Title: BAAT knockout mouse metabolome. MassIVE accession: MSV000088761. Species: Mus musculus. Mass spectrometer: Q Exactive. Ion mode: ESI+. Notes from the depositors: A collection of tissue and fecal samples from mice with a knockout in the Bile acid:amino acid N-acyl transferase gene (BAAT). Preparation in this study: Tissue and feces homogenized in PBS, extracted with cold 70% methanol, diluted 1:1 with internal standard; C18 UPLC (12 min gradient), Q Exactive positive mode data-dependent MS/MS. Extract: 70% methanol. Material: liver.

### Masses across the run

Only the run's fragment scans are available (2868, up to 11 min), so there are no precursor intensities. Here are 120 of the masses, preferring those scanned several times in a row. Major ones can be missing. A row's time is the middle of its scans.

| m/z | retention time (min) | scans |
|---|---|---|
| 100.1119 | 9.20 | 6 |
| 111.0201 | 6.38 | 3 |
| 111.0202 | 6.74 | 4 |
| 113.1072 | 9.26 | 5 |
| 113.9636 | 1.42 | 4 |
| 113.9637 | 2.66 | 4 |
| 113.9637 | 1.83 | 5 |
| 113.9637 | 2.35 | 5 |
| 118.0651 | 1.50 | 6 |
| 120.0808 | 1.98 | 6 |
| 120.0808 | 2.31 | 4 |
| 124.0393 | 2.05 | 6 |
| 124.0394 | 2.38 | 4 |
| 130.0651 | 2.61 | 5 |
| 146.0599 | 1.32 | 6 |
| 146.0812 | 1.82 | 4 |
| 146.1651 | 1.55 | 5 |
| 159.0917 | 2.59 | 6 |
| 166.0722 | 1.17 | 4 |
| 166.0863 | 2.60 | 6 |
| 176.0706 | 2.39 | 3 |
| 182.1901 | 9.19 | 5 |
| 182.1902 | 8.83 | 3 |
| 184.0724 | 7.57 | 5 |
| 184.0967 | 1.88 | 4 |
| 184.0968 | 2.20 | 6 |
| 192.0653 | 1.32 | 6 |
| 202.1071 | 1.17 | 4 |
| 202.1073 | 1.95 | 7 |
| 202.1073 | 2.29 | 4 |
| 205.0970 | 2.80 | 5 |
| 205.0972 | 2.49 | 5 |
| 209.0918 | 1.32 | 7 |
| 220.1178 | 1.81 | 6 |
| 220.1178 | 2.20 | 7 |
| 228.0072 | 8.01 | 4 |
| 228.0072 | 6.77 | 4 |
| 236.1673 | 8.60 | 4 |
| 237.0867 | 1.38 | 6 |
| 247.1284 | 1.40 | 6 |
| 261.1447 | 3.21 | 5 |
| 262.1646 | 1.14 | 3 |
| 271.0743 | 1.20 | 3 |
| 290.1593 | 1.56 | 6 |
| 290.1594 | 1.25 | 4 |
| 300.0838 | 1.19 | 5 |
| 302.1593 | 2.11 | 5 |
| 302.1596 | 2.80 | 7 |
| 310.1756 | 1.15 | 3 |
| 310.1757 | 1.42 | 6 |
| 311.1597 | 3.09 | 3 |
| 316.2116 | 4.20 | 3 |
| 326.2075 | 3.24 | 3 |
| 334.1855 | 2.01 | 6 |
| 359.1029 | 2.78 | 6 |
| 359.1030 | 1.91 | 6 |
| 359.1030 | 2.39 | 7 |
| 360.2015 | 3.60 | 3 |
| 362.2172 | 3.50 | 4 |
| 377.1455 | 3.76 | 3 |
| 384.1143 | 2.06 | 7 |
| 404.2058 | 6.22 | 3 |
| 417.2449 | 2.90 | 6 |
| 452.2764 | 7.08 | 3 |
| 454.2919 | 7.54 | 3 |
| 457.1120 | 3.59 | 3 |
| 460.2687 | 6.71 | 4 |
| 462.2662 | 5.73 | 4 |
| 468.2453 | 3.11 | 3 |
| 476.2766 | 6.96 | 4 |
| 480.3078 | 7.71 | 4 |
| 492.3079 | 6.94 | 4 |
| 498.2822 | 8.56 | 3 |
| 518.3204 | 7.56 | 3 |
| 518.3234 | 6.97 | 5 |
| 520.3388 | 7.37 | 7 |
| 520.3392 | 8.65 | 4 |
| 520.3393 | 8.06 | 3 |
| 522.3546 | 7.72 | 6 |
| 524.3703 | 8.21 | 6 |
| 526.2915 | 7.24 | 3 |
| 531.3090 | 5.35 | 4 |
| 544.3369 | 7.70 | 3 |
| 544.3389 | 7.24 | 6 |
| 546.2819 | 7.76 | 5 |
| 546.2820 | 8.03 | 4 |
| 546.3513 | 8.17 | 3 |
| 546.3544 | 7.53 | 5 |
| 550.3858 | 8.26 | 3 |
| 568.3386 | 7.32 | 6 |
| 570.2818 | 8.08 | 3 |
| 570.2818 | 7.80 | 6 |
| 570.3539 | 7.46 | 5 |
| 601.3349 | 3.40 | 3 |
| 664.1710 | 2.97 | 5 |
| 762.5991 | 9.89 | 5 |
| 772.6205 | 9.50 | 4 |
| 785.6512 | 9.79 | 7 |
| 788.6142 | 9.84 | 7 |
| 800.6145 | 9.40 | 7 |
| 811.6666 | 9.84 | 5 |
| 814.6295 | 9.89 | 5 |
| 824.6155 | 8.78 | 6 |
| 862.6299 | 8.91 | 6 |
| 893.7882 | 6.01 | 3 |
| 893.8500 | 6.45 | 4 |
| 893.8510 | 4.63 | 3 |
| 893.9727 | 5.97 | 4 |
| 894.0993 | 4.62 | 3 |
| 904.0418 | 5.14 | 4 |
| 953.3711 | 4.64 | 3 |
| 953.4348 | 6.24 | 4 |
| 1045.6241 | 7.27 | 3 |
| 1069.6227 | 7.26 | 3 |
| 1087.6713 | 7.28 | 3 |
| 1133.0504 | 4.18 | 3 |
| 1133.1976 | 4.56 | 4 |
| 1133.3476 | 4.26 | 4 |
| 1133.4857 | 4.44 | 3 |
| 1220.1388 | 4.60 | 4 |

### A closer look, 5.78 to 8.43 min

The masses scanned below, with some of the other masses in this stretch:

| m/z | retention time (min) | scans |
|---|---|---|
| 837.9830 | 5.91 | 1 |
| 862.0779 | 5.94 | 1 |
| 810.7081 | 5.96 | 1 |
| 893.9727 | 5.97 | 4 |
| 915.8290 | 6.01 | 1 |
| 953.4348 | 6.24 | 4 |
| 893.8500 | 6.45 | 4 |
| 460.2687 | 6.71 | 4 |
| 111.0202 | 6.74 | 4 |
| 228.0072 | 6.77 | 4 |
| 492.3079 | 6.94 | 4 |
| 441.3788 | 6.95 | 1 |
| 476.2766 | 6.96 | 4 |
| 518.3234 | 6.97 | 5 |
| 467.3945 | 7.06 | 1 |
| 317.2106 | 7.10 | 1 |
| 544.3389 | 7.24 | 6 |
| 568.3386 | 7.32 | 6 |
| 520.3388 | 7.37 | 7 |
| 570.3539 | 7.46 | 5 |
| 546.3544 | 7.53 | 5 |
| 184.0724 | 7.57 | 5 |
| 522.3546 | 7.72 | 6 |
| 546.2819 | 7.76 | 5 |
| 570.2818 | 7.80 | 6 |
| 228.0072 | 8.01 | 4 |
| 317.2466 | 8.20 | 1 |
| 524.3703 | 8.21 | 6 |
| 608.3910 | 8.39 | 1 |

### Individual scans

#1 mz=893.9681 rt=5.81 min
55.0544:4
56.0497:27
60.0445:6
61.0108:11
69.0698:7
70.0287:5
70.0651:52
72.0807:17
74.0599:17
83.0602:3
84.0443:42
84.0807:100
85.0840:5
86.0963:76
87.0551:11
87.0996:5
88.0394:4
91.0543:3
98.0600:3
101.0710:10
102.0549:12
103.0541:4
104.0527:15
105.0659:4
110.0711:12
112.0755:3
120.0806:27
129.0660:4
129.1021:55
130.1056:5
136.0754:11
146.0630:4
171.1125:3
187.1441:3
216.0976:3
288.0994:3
Fragments with one fitting formula: 110.0711 C5H8N3+, 102.0549 C4H8NO2+, 101.0710 C4H9N2O+, 87.0551 C3H7N2O+, 86.0963 C5H12N+, 84.0807 C5H10N+, 84.0443 C4H6NO+, 74.0599 C3H8NO+, 72.0807 C4H10N+, 70.0651 C4H8N+, 69.0698 C5H9+, 60.0445 C2H6NO+, 56.0497 C3H6N+. Commonly read as 86.0963 (leucine or isoleucine immonium), 84.0807 (lysine or pipecolate immonium), 84.0443 (glutamate or glutamine fragment), though other structures fit.

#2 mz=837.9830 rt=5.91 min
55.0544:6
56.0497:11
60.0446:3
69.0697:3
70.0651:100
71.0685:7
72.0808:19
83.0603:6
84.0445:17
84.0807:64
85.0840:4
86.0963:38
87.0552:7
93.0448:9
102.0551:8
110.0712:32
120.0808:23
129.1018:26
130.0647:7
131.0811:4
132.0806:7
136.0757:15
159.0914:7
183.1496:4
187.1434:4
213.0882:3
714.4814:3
Fragments with one fitting formula: 159.0914 C10H11N2+, 132.0806 C9H10N+, 130.0647 C9H8N+, 110.0712 C5H8N3+, 102.0551 C4H8NO2+, 93.0448 C5H5N2+, 87.0552 C3H7N2O+, 86.0963 C5H12N+, 84.0807 C5H10N+, 84.0445 C4H6NO+, 83.0603 C4H7N2+, 72.0808 C4H10N+, 70.0651 C4H8N+, 56.0497 C3H6N+, 55.0544 C4H7+. Commonly read as 110.0712 (histidine immonium), 86.0963 (leucine or isoleucine immonium), 84.0807 (lysine or pipecolate immonium), though other structures fit.

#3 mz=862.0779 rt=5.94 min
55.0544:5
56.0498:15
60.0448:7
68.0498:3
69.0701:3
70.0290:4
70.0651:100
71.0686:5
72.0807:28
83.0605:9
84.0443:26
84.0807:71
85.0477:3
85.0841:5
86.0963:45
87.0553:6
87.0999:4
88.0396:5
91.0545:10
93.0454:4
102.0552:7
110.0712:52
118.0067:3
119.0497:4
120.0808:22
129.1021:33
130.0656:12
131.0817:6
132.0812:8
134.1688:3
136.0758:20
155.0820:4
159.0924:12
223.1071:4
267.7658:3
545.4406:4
Fragments with one fitting formula: 132.0812 C9H10N+, 131.0817 C5H11N2O2+, 130.0656 C9H8N+, 110.0712 C5H8N3+, 102.0552 C4H8NO2+, 91.0545 C7H7+, 87.0553 C3H7N2O+, 86.0963 C5H12N+, 84.0807 C5H10N+, 84.0443 C4H6NO+, 83.0605 C4H7N2+, 72.0807 C4H10N+, 70.0651 C4H8N+, 60.0448 C2H6NO+, 56.0498 C3H6N+. Commonly read as 110.0712 (histidine immonium), 86.0963 (leucine or isoleucine immonium), 84.0807 (lysine or pipecolate immonium), though other structures fit.

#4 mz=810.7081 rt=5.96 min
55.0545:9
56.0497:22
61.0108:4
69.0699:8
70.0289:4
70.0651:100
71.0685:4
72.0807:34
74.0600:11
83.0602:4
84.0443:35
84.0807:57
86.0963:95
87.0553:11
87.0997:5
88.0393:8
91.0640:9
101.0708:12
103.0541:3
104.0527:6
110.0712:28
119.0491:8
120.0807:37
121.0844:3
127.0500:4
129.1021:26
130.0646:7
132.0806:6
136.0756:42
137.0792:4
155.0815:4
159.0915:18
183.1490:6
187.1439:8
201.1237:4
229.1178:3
Fragments with one fitting formula: 159.0915 C10H11N2+, 132.0806 C9H10N+, 130.0646 C9H8N+, 110.0712 C5H8N3+, 101.0708 C4H9N2O+, 88.0393 C3H6NO2+, 87.0553 C3H7N2O+, 86.0963 C5H12N+, 84.0807 C5H10N+, 84.0443 C4H6NO+, 74.0600 C3H8NO+, 72.0807 C4H10N+, 70.0651 C4H8N+, 69.0699 C5H9+, 56.0497 C3H6N+, 55.0545 C4H7+. Commonly read as 159.0915 (tryptophan immonium), 110.0712 (histidine immonium), 84.0807 (lysine or pipecolate immonium), though other structures fit.

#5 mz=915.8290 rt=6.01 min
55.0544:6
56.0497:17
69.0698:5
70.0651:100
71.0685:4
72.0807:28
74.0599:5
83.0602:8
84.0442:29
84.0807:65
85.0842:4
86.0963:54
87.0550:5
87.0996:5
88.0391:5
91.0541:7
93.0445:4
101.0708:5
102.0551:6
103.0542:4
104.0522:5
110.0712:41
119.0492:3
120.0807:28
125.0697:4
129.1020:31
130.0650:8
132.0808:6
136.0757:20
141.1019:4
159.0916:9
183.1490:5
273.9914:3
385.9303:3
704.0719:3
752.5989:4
Fragments with one fitting formula: 159.0916 C10H11N2+, 132.0808 C9H10N+, 130.0650 C9H8N+, 110.0712 C5H8N3+, 102.0551 C4H8NO2+, 91.0541 C7H7+, 86.0963 C5H12N+, 84.0807 C5H10N+, 84.0442 C4H6NO+, 83.0602 C4H7N2+, 72.0807 C4H10N+, 70.0651 C4H8N+, 69.0698 C5H9+, 56.0497 C3H6N+, 55.0544 C4H7+. Commonly read as 110.0712 (histidine immonium), 86.0963 (leucine or isoleucine immonium), 84.0807 (lysine or pipecolate immonium), though other structures fit.

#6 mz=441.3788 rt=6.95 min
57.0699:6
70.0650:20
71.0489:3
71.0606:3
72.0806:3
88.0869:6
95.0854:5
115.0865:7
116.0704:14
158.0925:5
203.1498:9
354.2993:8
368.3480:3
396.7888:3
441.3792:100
Likely formula C24H48N4O3 ([M+H]+, ion C24H49N4O3+). Class: Carboxylic acids and derivatives.
Annotated peaks: 441.3792 = precursor | 354.2993 = C21H40NO3+ | 203.1498 = C8H19N4O2+ | 158.0925 = C6H12N3O2+ | 116.0704 = C5H10NO2+ | 115.0865 = C5H11N2O+ | 95.0854 = C7H11+ | 88.0869 = C3H10N3+ | 72.0806 = C4H10N+ | 71.0606 = C3H7N2+ | 71.0489 = C4H7O+ | 70.0650 = C4H8N+ | 57.0699 = C4H9+
Structure candidates for C24H48N4O3 [M+H]+, most likely first: CCCCCCCCCCCCCCCC(=O)NC(CCCN=C(N)N(C)C)C(=O)O (in silico): 0.17 | none of these: 0.83

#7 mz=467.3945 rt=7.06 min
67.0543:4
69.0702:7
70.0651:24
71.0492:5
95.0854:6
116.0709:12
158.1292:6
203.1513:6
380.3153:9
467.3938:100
Likely formula C26H50N4O3 ([M+H]+, ion C26H51N4O3+). Class: Carboxylic acids and derivatives.
Annotated peaks: 467.3938 = precursor | 380.3153 = C23H42NO3+ | 158.1292 = C7H16N3O+ | 116.0709 = C5H10NO2+ | 95.0854 = C7H11+ | 71.0492 = C4H7O+ | 70.0651 = C4H8N+ | 69.0702 = C5H9+ | 67.0543 = C5H7+

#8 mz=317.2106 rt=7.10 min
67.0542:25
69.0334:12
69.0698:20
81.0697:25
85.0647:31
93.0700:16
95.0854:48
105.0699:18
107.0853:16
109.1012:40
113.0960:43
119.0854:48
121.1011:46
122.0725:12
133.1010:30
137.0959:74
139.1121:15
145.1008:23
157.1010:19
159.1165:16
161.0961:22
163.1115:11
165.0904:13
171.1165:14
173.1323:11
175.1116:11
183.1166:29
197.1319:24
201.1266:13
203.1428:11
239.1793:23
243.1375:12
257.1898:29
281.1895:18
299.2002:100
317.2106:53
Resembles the [M+H-H2O]+ spectrum of FA 20:4;O (m/z 303.2319); the precursor differs by +O -H2. Ion formula C20H29O3+. The link is tentative.
Annotated peaks: 317.2106 = precursor | 299.2002 = C20H27O2+ | 281.1895 = C20H25O+ | 257.1898 = C18H25O+ | 203.1428 = C14H19O+ | 201.1266 = C14H17O+ | 197.1319 = C15H17+ | 183.1166 = C14H15+ | 175.1116 = C12H15O+ | 173.1323 = C13H17+ | 171.1165 = C13H15+ | 163.1115 = C11H15O+ | 161.0961 = C11H13O+ | 159.1165 = C12H15+ | 157.1010 = C12H13+ | 145.1008 = C11H13+ | 137.0959 = C9H13O+ | 133.1010 = C10H13+ | 121.1011 = C9H13+ | 119.0854 = C9H11+ | 109.1012 = C8H13+ | 107.0853 = C8H11+ | 105.0699 = C8H9+ | 95.0854 = C7H11+ | 93.0700 = C7H9+ | 81.0697 = C6H9+ | 69.0698 = C5H9+ | 69.0334 = C4H5O+ | 67.0542 = C5H7+

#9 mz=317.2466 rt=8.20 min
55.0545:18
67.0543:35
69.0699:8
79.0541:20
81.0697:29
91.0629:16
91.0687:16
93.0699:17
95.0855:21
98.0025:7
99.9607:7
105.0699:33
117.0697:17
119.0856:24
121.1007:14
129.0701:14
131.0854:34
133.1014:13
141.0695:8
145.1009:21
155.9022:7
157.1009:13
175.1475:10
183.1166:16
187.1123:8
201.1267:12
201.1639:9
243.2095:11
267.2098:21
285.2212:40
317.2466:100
The ion is C21H33O2+.
Annotated peaks: 317.2466 = precursor | 285.2212 = C20H29O+ | 267.2098 = C20H27+ | 243.2095 = C18H27+ | 201.1639 = C15H21+ | 201.1267 = C14H17O+ | 187.1123 = C13H15O+ | 175.1475 = C13H19+ | 157.1009 = C12H13+ | 145.1009 = C11H13+ | 141.0695 = C11H9+ | 133.1014 = C10H13+ | 131.0854 = C10H11+ | 129.0701 = C10H9+ | 121.1007 = C9H13+ | 119.0856 = C9H11+ | 117.0697 = C9H9+ | 105.0699 = C8H9+ | 95.0855 = C7H11+ | 93.0699 = C7H9+ | 81.0697 = C6H9+ | 79.0541 = C6H7+ | 69.0699 = C5H9+ | 67.0543 = C5H7+ | 55.0545 = C4H7+

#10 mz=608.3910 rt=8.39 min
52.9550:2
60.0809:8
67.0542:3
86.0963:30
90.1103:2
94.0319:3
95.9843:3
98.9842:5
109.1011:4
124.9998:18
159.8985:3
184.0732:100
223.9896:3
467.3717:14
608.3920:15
The ion is C30H59NO9P+. Class: Glycerophospholipids.
Annotated peaks: 608.3920 = precursor | 467.3717 = C28H51O5+ | 184.0732 = C5H15NO4P+ | 124.9998 = C2H6O4P+ | 98.9842 = H4O4P+ | 86.0963 = C5H12N+ | 60.0809 = C3H10N+

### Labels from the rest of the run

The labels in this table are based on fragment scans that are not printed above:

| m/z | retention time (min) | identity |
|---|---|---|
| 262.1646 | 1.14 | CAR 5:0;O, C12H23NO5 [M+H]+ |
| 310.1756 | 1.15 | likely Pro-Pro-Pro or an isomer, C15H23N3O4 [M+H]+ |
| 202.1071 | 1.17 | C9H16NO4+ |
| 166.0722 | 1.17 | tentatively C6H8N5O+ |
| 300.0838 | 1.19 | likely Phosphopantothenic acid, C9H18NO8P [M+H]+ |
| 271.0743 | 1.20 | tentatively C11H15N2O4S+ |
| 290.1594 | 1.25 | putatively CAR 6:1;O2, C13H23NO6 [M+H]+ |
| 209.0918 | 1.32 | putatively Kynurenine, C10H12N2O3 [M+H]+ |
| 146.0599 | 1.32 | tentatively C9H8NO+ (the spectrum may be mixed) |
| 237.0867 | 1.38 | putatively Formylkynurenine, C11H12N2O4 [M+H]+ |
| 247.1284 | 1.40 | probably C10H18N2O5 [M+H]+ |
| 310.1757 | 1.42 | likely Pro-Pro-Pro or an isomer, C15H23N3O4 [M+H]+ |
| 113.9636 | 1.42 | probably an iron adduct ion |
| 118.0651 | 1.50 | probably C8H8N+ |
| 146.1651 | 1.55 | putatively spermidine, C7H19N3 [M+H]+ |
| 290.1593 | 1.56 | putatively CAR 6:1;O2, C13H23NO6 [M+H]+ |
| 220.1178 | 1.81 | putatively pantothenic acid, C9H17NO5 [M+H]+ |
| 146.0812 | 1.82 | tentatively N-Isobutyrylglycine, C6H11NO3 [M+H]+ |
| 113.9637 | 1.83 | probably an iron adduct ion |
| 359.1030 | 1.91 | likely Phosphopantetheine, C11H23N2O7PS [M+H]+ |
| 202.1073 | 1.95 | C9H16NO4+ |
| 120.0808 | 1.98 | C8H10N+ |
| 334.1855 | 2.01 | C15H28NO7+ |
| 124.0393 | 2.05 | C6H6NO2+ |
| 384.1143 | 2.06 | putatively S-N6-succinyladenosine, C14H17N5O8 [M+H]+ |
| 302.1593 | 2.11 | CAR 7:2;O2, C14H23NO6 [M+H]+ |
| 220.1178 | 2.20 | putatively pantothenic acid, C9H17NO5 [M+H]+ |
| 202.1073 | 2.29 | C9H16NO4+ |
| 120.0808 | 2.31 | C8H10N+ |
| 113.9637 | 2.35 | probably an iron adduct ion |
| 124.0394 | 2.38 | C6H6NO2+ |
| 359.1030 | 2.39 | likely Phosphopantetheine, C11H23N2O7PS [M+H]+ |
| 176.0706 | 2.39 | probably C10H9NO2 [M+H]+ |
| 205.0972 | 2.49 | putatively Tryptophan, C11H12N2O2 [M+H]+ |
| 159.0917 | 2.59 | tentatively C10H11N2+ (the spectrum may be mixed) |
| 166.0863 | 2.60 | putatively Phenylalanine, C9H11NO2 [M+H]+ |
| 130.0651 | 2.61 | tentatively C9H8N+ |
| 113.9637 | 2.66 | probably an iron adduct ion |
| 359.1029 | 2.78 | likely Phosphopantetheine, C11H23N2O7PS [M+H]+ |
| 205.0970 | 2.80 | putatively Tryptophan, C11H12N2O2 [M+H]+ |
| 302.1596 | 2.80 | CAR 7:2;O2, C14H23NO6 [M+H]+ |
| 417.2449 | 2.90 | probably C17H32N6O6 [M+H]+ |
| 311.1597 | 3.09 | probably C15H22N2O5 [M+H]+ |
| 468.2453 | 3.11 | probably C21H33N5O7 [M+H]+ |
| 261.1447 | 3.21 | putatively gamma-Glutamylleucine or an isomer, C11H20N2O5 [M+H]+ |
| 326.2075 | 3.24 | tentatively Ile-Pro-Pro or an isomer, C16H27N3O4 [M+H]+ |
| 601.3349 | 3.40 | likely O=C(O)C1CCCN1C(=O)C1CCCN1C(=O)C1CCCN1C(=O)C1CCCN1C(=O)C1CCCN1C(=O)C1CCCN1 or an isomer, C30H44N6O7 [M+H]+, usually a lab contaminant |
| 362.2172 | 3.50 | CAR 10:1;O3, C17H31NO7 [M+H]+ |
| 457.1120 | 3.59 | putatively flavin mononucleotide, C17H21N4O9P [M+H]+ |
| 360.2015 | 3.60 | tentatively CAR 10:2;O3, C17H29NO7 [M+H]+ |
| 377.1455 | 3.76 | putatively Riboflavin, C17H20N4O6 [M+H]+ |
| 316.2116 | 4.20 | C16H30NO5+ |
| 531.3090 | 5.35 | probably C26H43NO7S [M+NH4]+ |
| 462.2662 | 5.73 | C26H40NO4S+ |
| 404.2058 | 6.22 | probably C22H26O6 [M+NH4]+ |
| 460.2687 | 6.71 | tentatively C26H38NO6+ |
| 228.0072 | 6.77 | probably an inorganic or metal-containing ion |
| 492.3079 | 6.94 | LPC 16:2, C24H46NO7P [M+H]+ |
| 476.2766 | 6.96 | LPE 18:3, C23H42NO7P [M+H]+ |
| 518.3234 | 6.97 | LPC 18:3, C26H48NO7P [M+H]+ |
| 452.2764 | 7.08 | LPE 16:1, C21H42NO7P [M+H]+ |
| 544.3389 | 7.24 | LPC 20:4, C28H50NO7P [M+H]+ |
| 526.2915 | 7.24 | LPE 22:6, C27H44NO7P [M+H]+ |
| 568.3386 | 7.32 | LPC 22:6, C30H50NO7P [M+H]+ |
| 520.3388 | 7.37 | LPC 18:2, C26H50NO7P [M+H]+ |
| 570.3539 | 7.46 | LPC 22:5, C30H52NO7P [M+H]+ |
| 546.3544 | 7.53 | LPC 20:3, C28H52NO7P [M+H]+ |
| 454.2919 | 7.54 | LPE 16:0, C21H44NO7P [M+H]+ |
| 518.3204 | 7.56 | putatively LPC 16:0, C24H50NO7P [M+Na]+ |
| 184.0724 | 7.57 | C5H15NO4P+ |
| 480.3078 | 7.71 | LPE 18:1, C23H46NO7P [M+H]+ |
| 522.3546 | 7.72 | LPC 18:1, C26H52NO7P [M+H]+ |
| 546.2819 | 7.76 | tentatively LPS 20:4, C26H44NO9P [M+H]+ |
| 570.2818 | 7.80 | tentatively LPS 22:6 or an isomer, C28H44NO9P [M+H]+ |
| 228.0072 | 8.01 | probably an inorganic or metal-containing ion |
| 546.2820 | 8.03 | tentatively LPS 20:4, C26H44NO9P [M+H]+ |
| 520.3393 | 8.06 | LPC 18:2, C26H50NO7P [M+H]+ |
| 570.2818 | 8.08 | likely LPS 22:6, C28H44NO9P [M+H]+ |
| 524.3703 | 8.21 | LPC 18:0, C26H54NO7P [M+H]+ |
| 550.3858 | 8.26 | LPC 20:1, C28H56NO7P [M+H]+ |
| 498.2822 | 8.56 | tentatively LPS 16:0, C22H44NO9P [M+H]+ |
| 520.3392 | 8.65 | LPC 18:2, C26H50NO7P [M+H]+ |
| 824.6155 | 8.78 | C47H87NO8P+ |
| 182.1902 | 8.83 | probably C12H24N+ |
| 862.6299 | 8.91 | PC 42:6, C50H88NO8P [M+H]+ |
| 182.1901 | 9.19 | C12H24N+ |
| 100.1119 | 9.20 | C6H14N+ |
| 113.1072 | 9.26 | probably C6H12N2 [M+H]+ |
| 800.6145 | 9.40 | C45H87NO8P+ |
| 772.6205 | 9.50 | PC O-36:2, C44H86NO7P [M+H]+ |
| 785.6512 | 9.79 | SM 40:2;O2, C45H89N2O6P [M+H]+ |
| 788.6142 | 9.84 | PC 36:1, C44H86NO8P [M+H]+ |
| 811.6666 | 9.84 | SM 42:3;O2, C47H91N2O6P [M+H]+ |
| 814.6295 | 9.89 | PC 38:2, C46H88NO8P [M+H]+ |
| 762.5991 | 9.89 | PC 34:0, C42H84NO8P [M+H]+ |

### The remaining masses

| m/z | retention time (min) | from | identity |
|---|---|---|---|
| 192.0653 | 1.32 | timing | probably [M+H-NH3]+ of the molecule that gives 209.0918 (putatively Kynurenine) |
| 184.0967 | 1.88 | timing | probably [M+H-2H2O]+ of the molecule that gives 220.1178 (putatively pantothenic acid) |
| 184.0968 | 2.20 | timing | probably [M+H-2H2O]+ of the molecule that gives 220.1178 (putatively pantothenic acid) |
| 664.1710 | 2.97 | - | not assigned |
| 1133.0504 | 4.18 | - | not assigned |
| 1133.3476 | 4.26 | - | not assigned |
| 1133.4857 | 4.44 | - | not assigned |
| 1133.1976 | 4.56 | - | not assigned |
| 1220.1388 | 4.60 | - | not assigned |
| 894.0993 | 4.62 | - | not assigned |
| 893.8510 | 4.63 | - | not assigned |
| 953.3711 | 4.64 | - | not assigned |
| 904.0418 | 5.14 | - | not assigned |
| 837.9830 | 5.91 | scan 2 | not assigned |
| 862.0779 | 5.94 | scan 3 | not assigned |
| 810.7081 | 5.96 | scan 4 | not assigned |
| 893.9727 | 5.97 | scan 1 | not assigned |
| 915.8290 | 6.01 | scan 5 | not assigned |
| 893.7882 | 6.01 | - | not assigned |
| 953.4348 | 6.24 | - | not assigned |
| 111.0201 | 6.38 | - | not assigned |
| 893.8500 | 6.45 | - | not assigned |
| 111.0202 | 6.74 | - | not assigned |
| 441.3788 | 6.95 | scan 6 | probably C24H48N4O3 [M+H]+ |
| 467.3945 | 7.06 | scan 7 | probably C26H50N4O3 [M+H]+ |
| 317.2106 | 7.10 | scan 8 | C20H29O3+ |
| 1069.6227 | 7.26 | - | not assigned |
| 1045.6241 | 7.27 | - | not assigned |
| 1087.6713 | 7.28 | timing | probably [2M+H]+ of the molecule that gives 544.3389 (LPC 20:4) |
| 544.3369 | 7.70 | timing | probably [M+Na]+ of the molecule that gives 522.3546 (LPC 18:1) |
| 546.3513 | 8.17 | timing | probably [M+Na]+ of the molecule that gives 524.3703 (LPC 18:0) |
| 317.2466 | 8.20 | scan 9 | C21H33O2+ |
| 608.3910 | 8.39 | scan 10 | C30H59NO9P+ |
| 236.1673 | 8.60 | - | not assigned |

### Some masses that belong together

- At 1.32 min, 2 masses probably come from one molecule, putatively Kynurenine (C10H12N2O3): 209.0918 [M+H]+ and 192.0653 [M+H-NH3]+.
- At 1.81 min, 2 masses probably come from one molecule, putatively pantothenic acid (C9H17NO5): 220.1178 [M+H]+ and 184.0967 [M+H-2H2O]+.
- At 2.20 min, 2 masses probably come from one molecule, putatively pantothenic acid (C9H17NO5): 220.1178 [M+H]+ and 184.0968 [M+H-2H2O]+.
- At 7.24 min, 2 masses probably come from one molecule, LPC 20:4 (C28H50NO7P): 544.3389 [M+H]+ and 1087.6713 [2M+H]+.
- At 7.72 min, 2 masses probably come from one molecule, LPC 18:1 (C26H52NO7P): 522.3546 [M+H]+ and 544.3369 [M+Na]+.
- At 8.21 min, 2 masses probably come from one molecule, LPC 18:0 (C26H54NO7P): 524.3703 [M+H]+ and 546.3513 [M+Na]+.